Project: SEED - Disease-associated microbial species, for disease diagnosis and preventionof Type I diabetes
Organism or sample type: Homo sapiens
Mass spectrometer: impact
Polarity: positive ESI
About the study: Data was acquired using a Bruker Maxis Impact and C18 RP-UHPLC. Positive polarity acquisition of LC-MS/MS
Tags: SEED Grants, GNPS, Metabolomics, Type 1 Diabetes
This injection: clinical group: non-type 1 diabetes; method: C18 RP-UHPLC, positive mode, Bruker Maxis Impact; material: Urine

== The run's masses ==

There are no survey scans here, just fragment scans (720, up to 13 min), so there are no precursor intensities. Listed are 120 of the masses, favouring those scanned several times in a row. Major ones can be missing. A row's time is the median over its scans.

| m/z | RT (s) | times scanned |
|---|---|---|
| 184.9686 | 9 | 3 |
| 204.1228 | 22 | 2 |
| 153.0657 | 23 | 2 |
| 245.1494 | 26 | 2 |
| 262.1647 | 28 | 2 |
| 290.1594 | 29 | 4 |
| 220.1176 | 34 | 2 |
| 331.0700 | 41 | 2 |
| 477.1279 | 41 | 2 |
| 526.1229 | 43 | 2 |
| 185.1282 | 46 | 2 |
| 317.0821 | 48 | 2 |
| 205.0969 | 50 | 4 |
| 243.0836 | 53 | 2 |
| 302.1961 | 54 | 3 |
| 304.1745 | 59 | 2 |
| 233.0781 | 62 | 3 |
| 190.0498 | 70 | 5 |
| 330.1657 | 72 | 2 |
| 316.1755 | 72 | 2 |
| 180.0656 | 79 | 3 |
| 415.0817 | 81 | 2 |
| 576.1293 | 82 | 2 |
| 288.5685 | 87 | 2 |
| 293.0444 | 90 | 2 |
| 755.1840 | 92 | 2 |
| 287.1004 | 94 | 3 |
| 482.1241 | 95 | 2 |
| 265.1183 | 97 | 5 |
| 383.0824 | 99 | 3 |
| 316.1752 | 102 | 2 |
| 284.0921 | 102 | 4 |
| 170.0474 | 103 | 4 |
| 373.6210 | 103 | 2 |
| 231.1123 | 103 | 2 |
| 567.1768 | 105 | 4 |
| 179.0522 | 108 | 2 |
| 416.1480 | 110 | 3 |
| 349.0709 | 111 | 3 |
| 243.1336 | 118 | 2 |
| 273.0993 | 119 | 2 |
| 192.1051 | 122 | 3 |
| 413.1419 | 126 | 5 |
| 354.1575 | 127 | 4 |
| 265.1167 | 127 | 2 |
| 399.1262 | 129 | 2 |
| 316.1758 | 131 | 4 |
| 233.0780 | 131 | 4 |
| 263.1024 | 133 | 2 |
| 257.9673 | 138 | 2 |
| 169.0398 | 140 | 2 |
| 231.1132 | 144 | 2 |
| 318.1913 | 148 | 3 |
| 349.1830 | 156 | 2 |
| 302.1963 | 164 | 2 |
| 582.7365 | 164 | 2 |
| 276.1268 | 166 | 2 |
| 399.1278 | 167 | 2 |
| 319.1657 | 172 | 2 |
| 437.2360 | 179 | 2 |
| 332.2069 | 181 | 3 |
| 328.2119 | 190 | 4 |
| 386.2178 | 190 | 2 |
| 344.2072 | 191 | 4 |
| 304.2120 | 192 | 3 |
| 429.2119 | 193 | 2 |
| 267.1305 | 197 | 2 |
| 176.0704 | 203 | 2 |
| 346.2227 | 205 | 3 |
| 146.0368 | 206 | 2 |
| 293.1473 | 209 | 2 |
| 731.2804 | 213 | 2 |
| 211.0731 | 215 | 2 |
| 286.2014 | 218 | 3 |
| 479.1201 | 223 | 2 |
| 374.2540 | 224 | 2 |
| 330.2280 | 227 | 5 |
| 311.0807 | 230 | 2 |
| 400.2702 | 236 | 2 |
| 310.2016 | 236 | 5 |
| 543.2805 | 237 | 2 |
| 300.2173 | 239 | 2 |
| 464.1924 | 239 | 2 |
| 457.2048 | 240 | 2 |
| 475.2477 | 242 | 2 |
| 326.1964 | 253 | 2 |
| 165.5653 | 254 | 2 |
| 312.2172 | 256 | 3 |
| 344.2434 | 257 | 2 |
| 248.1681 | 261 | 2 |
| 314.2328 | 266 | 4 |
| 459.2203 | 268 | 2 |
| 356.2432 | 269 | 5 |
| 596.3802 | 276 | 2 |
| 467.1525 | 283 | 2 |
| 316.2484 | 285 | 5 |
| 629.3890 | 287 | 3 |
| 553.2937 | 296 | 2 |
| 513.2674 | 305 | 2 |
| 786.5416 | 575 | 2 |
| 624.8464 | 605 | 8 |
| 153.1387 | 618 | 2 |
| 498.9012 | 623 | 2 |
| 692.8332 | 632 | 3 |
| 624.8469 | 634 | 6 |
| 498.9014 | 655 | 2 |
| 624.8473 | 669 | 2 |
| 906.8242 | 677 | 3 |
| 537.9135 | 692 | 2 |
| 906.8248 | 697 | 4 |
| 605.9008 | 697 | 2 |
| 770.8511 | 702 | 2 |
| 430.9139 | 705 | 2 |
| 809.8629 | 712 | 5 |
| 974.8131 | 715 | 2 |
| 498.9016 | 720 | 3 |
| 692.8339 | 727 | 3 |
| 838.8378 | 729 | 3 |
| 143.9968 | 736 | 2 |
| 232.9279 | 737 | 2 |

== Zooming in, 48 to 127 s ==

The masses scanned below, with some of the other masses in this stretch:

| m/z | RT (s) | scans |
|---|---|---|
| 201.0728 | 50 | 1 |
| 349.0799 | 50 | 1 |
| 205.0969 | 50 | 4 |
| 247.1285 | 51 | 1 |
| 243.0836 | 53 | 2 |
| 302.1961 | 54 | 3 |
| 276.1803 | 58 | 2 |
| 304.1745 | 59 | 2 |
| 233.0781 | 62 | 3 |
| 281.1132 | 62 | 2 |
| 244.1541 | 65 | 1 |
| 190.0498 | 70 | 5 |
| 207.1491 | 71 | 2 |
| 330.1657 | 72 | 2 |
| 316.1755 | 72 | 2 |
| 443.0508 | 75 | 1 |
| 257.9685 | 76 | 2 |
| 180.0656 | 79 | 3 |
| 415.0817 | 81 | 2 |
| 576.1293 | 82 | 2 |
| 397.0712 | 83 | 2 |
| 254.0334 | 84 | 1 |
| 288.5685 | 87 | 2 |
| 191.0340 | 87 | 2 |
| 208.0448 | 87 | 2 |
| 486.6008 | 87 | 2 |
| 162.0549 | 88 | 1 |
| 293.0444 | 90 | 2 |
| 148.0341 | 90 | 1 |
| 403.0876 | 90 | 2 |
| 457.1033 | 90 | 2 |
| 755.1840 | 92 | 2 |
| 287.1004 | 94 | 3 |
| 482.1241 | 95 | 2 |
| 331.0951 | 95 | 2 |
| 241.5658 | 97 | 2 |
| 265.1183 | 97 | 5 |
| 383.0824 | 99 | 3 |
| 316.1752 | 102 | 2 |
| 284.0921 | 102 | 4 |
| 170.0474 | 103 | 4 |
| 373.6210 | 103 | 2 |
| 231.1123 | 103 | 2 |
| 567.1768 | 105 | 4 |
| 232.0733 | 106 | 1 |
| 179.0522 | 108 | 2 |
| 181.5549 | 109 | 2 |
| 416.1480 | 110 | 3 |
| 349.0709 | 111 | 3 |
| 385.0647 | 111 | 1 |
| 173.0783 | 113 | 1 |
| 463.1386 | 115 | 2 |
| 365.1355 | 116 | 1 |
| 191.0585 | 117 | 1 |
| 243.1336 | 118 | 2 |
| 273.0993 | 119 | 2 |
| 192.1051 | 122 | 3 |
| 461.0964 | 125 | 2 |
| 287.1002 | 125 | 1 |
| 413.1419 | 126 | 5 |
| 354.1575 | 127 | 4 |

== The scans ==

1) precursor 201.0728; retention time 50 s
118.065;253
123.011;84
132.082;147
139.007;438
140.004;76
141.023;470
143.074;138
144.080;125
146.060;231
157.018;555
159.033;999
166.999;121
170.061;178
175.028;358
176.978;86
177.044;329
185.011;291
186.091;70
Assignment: Unassigned.

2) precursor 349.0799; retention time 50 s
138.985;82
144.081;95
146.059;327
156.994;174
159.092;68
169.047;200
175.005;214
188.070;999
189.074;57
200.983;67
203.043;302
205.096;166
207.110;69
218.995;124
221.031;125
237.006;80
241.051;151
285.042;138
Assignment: Small ions: 159.092 C10H11N2+, 144.081 C10H10N+.

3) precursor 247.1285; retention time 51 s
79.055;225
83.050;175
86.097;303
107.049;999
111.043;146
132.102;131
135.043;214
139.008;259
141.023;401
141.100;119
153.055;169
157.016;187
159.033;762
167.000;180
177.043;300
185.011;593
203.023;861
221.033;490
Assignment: Composition C10H19N2O5+; not identified further. This scan alone may not settle the call. Much of the strong signal is not assigned to this ion.

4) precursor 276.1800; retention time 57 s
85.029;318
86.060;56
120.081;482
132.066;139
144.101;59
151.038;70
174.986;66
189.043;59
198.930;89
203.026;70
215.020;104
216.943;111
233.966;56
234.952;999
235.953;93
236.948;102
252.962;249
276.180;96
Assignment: Composition C13H26NO5+; not identified further. This scan alone may not settle the call. Much of the strong signal is not assigned to this ion.

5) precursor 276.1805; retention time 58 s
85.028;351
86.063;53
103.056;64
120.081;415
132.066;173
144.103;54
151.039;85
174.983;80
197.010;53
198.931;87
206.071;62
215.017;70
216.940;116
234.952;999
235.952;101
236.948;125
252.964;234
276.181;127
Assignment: Composition C13H26NO5+; not identified further. This scan alone may not settle the call. Much of the strong signal is not assigned to this ion.

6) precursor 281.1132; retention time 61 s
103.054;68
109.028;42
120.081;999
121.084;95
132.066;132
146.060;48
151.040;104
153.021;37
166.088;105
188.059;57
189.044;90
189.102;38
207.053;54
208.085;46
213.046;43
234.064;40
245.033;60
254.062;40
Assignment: Likely formula C13H16N2O5 ([M+H]+, ion C13H17N2O5+). Confidence 0.84.
Peak assignments: 103.054 C8H7+ (loss of C5H10N2O5) | 109.028 C6H5O2+ (loss of C7H12N2O3) | 120.081 C8H10N+ (loss of C5H7NO5) | 132.066 C5H10NO3+ (loss of C8H7NO2) | 146.060 C9H8NO+ (loss of C4H9NO4) | 151.040 C8H7O3+ (loss of C5H10N2O2)
Candidates for C13H16N2O5 [M+H]+, with the chance of each: H-phe-asp-oh, NC(Cc1ccccc1)C(=O)NC(CC(=O)O)C(=O)O, p=10% | Asp-Phe, NC(CC(=O)O)C(=O)NC(Cc1ccccc1)C(=O)O, p=8% | beta-aspartyl-phenylalanine, NC(CC(=O)NC(Cc1ccccc1)C(=O)O)C(=O)O, p=5% | other, p=77%

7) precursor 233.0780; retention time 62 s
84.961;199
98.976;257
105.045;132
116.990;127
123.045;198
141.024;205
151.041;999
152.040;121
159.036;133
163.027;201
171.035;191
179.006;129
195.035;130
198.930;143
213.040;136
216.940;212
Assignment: Best ion formula, uncertain: C11H14NaO4+. Another ion of the same compound would help confirm this. Much of the strong signal is not assigned to this ion.

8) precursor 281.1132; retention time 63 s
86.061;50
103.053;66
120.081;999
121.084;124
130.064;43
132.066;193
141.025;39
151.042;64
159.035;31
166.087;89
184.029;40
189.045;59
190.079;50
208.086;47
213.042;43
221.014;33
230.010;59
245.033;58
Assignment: Likely formula C13H16N2O5 ([M+H]+, ion C13H17N2O5+). This scan alone may not settle the call. Confidence 0.91.
Peak assignments: 86.061 C4H8NO+ (loss of C9H9NO4) | 120.081 C8H10N+ (loss of C5H7NO5) | 132.066 C5H10NO3+ (loss of C8H7NO2) | 166.087 C9H12NO2+ (loss of C4H5NO3)
Candidates for C13H16N2O5 [M+H]+, with the chance of each: Asp-Phe, NC(CC(=O)O)C(=O)NC(Cc1ccccc1)C(=O)O, p=24% | H-phe-asp-oh, NC(Cc1ccccc1)C(=O)NC(CC(=O)O)C(=O)O, p=11% | beta-aspartyl-phenylalanine, NC(CC(=O)NC(Cc1ccccc1)C(=O)O)C(=O)O, p=11% | O=C(O)NCCC(=O)NC(Cc1ccccc1)C(=O)O (in silico), p=4% | other, p=50%

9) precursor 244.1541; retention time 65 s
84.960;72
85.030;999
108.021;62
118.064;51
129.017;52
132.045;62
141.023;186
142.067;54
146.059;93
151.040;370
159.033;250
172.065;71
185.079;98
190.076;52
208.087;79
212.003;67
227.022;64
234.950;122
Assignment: Best ion formula, uncertain: C12H22NO4+.

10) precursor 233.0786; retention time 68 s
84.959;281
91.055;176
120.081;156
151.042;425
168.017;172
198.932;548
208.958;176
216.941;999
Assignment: Reads as inorganic or metal-containing ion. This scan alone may not settle the call. Confidence 0.77.

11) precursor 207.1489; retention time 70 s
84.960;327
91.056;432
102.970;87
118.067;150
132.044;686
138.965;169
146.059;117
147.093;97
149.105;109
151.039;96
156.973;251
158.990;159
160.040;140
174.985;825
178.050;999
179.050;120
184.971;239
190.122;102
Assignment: Losses from the precursor: NH3 to 190.122.

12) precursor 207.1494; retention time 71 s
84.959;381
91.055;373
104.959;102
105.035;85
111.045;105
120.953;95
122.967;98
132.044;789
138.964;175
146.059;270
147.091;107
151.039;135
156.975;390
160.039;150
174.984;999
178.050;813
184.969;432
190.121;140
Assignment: Best ion formula, uncertain: C12H19N2O+. The call may need more than this one scan. Much of the strong signal is not assigned to this ion.

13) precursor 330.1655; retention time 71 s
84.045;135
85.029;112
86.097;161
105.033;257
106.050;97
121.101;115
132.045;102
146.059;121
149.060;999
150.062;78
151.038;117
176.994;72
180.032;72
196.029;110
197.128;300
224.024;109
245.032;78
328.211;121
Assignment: Small ions: 121.101 C9H13+, 106.050 C3H8NO3+, 85.029 C4H5O2+.

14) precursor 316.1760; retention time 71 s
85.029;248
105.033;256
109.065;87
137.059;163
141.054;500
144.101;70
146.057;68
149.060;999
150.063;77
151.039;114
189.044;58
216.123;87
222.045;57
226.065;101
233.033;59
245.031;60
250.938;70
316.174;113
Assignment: Composition C15H26NO6+; not identified further. This scan alone may not settle the call. Confidence 0.94.
Peak assignments: 85.029 C4H5O2+ | 105.033 C7H5O+ | 109.065 C7H9O+ | 137.059 C8H9O2+ (loss of C7H17NO4) | 141.054 C7H9O3+ (loss of C8H17NO3) | 149.060 C9H9O2+ | 151.039 C8H7O3+ | 216.123 C10H18NO4+ (loss of C5H8O2) | 316.174 C15H26NO6+ precursor

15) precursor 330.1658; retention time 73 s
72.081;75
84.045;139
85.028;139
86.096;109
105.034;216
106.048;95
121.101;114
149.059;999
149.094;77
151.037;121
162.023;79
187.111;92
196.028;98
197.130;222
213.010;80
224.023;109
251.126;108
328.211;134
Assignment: Small ions: 121.101 C9H13+, 86.096 C5H12N+, 85.028 C4H5O2+, 84.045 C4H6NO+, 72.081 C4H10N+.

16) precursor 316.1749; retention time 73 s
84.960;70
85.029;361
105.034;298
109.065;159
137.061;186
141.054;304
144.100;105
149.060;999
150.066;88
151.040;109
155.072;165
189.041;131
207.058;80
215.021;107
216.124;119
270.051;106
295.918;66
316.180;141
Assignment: Best ion formula, uncertain: C15H26NO6+. Confidence 0.55.
Peak assignments: 85.029 C4H5O2+ | 105.034 C7H5O+ | 109.065 C7H9O+ | 141.054 C7H9O3+ (loss of C8H17NO3) | 149.060 C9H9O2+ | 151.040 C8H7O3+ | 216.124 C10H18NO4+ (loss of C5H8O2) | 316.180 C15H26NO6+ precursor
Candidates for C15H22O6 [M+NH4]+, with the chance of each: 2-[2-[2-(2-hydroxyethoxy)ethoxy]ethoxy]ethyl benzoate, O=C(OCCOCCOCCOCCO)c1ccccc1, p=14% | other, p=86%

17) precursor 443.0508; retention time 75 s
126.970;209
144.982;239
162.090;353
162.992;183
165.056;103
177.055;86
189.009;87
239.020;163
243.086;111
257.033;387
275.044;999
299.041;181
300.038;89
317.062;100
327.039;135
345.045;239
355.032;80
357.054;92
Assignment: No confident match or formula.

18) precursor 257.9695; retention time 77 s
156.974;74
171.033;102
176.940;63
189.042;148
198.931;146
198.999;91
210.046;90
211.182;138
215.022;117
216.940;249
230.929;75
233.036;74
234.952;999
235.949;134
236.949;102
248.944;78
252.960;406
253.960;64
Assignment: Reads as inorganic or metal-containing ion. Confidence 0.80.

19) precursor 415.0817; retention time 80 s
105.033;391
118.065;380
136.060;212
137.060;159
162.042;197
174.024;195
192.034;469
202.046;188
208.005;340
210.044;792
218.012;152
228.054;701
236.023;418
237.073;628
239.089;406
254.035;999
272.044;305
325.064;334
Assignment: Small ions: 137.060 C8H9O2+, 118.065 C8H8N+.

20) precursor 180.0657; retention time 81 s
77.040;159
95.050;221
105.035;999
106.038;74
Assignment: Composition C9H10NO3+; not identified further.

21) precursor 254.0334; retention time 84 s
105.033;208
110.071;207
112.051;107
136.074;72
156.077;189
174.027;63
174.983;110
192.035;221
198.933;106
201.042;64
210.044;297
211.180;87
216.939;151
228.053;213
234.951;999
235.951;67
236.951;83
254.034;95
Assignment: Reads as inorganic or metal-containing ion. This scan alone may not settle the call. Confidence 0.74.

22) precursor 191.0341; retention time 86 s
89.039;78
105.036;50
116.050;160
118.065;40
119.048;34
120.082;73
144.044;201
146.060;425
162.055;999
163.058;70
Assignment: Composition C10H7O4+; not identified further. Another ion of the same compound would help confirm this. Much of the strong signal is not assigned to this ion.

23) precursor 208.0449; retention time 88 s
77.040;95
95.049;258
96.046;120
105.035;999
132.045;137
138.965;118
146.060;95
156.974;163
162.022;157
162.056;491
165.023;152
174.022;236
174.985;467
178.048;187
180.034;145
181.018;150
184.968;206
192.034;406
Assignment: Small ions: 95.049 C6H7O+.

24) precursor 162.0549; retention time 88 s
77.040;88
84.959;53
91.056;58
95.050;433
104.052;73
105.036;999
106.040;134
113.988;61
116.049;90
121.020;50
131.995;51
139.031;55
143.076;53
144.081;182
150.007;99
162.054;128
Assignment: Composition C9H8NO2+; not identified further. This scan alone may not settle the call. Much of the strong signal is not assigned to this ion.

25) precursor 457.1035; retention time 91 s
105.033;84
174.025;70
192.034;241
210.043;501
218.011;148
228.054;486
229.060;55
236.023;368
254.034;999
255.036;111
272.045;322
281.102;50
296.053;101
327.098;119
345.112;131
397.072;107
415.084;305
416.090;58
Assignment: Formula candidates: C20H22N2NaO7S+, score 0.14.

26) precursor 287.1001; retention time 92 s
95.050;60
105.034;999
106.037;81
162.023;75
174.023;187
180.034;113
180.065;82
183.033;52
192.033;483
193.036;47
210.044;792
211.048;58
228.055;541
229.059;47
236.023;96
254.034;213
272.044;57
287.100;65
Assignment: C13H16N2O4, seen as [M+Na]+; assigned to Phenylacetylglutamine, NC(=O)CCC(NC(=O)Cc1ccccc1)C(=O)O. Much of the strong signal is not assigned to this ion.

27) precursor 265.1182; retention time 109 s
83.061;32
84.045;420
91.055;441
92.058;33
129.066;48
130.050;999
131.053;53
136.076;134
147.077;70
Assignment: This mass peaks at the same time as that of scan 26, and together they fit one molecule, C13H16N2O4, as [M+Na]+ there and [M+H]+ here. [M+H]+, C13H16N2O4, NC(=O)CCC(NC(=O)Cc1ccccc1)C(=O)O, Phenylacetylglutamine [level 2].
Peak assignments: 83.061 C4H7N2+ (loss of C9H10O4) | 84.045 C4H6NO+ (loss of C9H11NO3) | 91.055 C7H7+ benzyl/tropylium | 129.066 C5H9N2O2+ (loss of C8H8O2) | 130.050 C5H8NO3+ from *C(CCC(N)=O)C(=O)O | 136.076 C8H10NO+ from *NC(=O)Cc1ccccc1 | 147.077 C5H11N2O3+ from *NC(CCC(N)=O)C(=O)O

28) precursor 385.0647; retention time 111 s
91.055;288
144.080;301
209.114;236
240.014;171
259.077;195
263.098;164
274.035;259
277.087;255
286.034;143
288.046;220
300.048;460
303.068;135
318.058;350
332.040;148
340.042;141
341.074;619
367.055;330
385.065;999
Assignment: Losses from the precursor: H2O to 367.055. Small ions: 144.080 C10H10N+.

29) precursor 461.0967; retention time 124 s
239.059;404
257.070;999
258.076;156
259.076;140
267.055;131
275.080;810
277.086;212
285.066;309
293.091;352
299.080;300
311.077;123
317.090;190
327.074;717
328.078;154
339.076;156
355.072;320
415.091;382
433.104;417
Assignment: Losses from the precursor: CH2O2 to 415.091, C6H8O6 to 285.066.

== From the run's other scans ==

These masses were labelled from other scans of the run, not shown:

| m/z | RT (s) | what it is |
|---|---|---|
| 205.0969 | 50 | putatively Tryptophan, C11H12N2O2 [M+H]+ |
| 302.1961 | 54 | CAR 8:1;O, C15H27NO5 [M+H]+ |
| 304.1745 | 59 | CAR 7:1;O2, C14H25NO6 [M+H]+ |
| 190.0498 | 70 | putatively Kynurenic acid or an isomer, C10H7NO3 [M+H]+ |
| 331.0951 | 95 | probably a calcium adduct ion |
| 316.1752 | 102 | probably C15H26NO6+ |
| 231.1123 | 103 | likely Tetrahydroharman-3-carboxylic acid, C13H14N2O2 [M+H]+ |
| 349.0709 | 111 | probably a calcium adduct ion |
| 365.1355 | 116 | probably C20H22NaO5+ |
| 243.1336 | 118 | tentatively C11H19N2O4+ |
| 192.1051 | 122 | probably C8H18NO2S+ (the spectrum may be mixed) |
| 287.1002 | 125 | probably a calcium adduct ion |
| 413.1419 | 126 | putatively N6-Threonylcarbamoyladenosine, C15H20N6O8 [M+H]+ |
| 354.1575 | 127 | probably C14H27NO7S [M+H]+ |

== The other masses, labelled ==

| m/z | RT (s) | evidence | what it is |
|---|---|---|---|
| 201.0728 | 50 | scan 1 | not assigned |
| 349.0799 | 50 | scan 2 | not assigned |
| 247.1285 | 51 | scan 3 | probably C10H19N2O5+ (the spectrum may be mixed) |
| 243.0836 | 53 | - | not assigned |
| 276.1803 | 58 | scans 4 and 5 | probably C13H26NO5+ (the spectrum may be mixed) |
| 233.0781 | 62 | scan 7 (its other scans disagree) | tentatively C11H14NaO4+ (the spectrum may be mixed) |
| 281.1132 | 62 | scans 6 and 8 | probably C13H16N2O5 [M+H]+ |
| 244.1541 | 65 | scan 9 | tentatively C12H22NO4+ |
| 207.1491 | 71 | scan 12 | tentatively C12H19N2O+ (the spectrum may be mixed) |
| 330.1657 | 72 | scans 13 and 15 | not assigned |
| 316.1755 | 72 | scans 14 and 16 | probably C15H26NO6+ |
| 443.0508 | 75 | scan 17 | not assigned |
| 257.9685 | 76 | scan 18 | probably an inorganic or metal-containing ion |
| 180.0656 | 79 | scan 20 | probably C9H10NO3+ |
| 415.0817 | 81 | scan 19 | not assigned |
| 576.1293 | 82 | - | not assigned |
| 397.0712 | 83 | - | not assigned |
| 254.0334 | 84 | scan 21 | probably an inorganic or metal-containing ion |
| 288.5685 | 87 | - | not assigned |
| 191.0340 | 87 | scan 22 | probably C10H7O4+ (the spectrum may be mixed) |
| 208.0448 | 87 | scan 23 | not assigned |
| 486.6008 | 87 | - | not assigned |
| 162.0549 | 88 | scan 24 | probably C9H8NO2+ (the spectrum may be mixed) |
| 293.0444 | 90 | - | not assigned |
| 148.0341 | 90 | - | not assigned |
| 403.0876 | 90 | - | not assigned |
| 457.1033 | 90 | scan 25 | not assigned |
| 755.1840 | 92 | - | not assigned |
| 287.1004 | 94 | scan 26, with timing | probably [M+Na]+ of the molecule that gives 265.1183 (putatively Phenylacetylglutamine) |
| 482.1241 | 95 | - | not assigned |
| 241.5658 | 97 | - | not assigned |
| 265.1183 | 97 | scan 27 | putatively Phenylacetylglutamine, C13H16N2O4 [M+H]+ |
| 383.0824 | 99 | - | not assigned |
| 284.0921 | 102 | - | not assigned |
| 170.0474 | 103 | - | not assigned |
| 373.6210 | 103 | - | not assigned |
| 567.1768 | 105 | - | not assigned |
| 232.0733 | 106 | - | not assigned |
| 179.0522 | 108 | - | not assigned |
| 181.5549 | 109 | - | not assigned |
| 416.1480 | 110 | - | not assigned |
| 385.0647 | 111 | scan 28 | not assigned |
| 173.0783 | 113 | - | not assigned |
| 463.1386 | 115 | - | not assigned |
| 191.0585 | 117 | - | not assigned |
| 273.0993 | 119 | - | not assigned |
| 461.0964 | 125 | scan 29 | not assigned |

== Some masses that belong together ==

- At 97 s, 2 masses probably come from one molecule, putatively Phenylacetylglutamine (C13H16N2O4): 265.1183 [M+H]+ and 287.1004 [M+Na]+.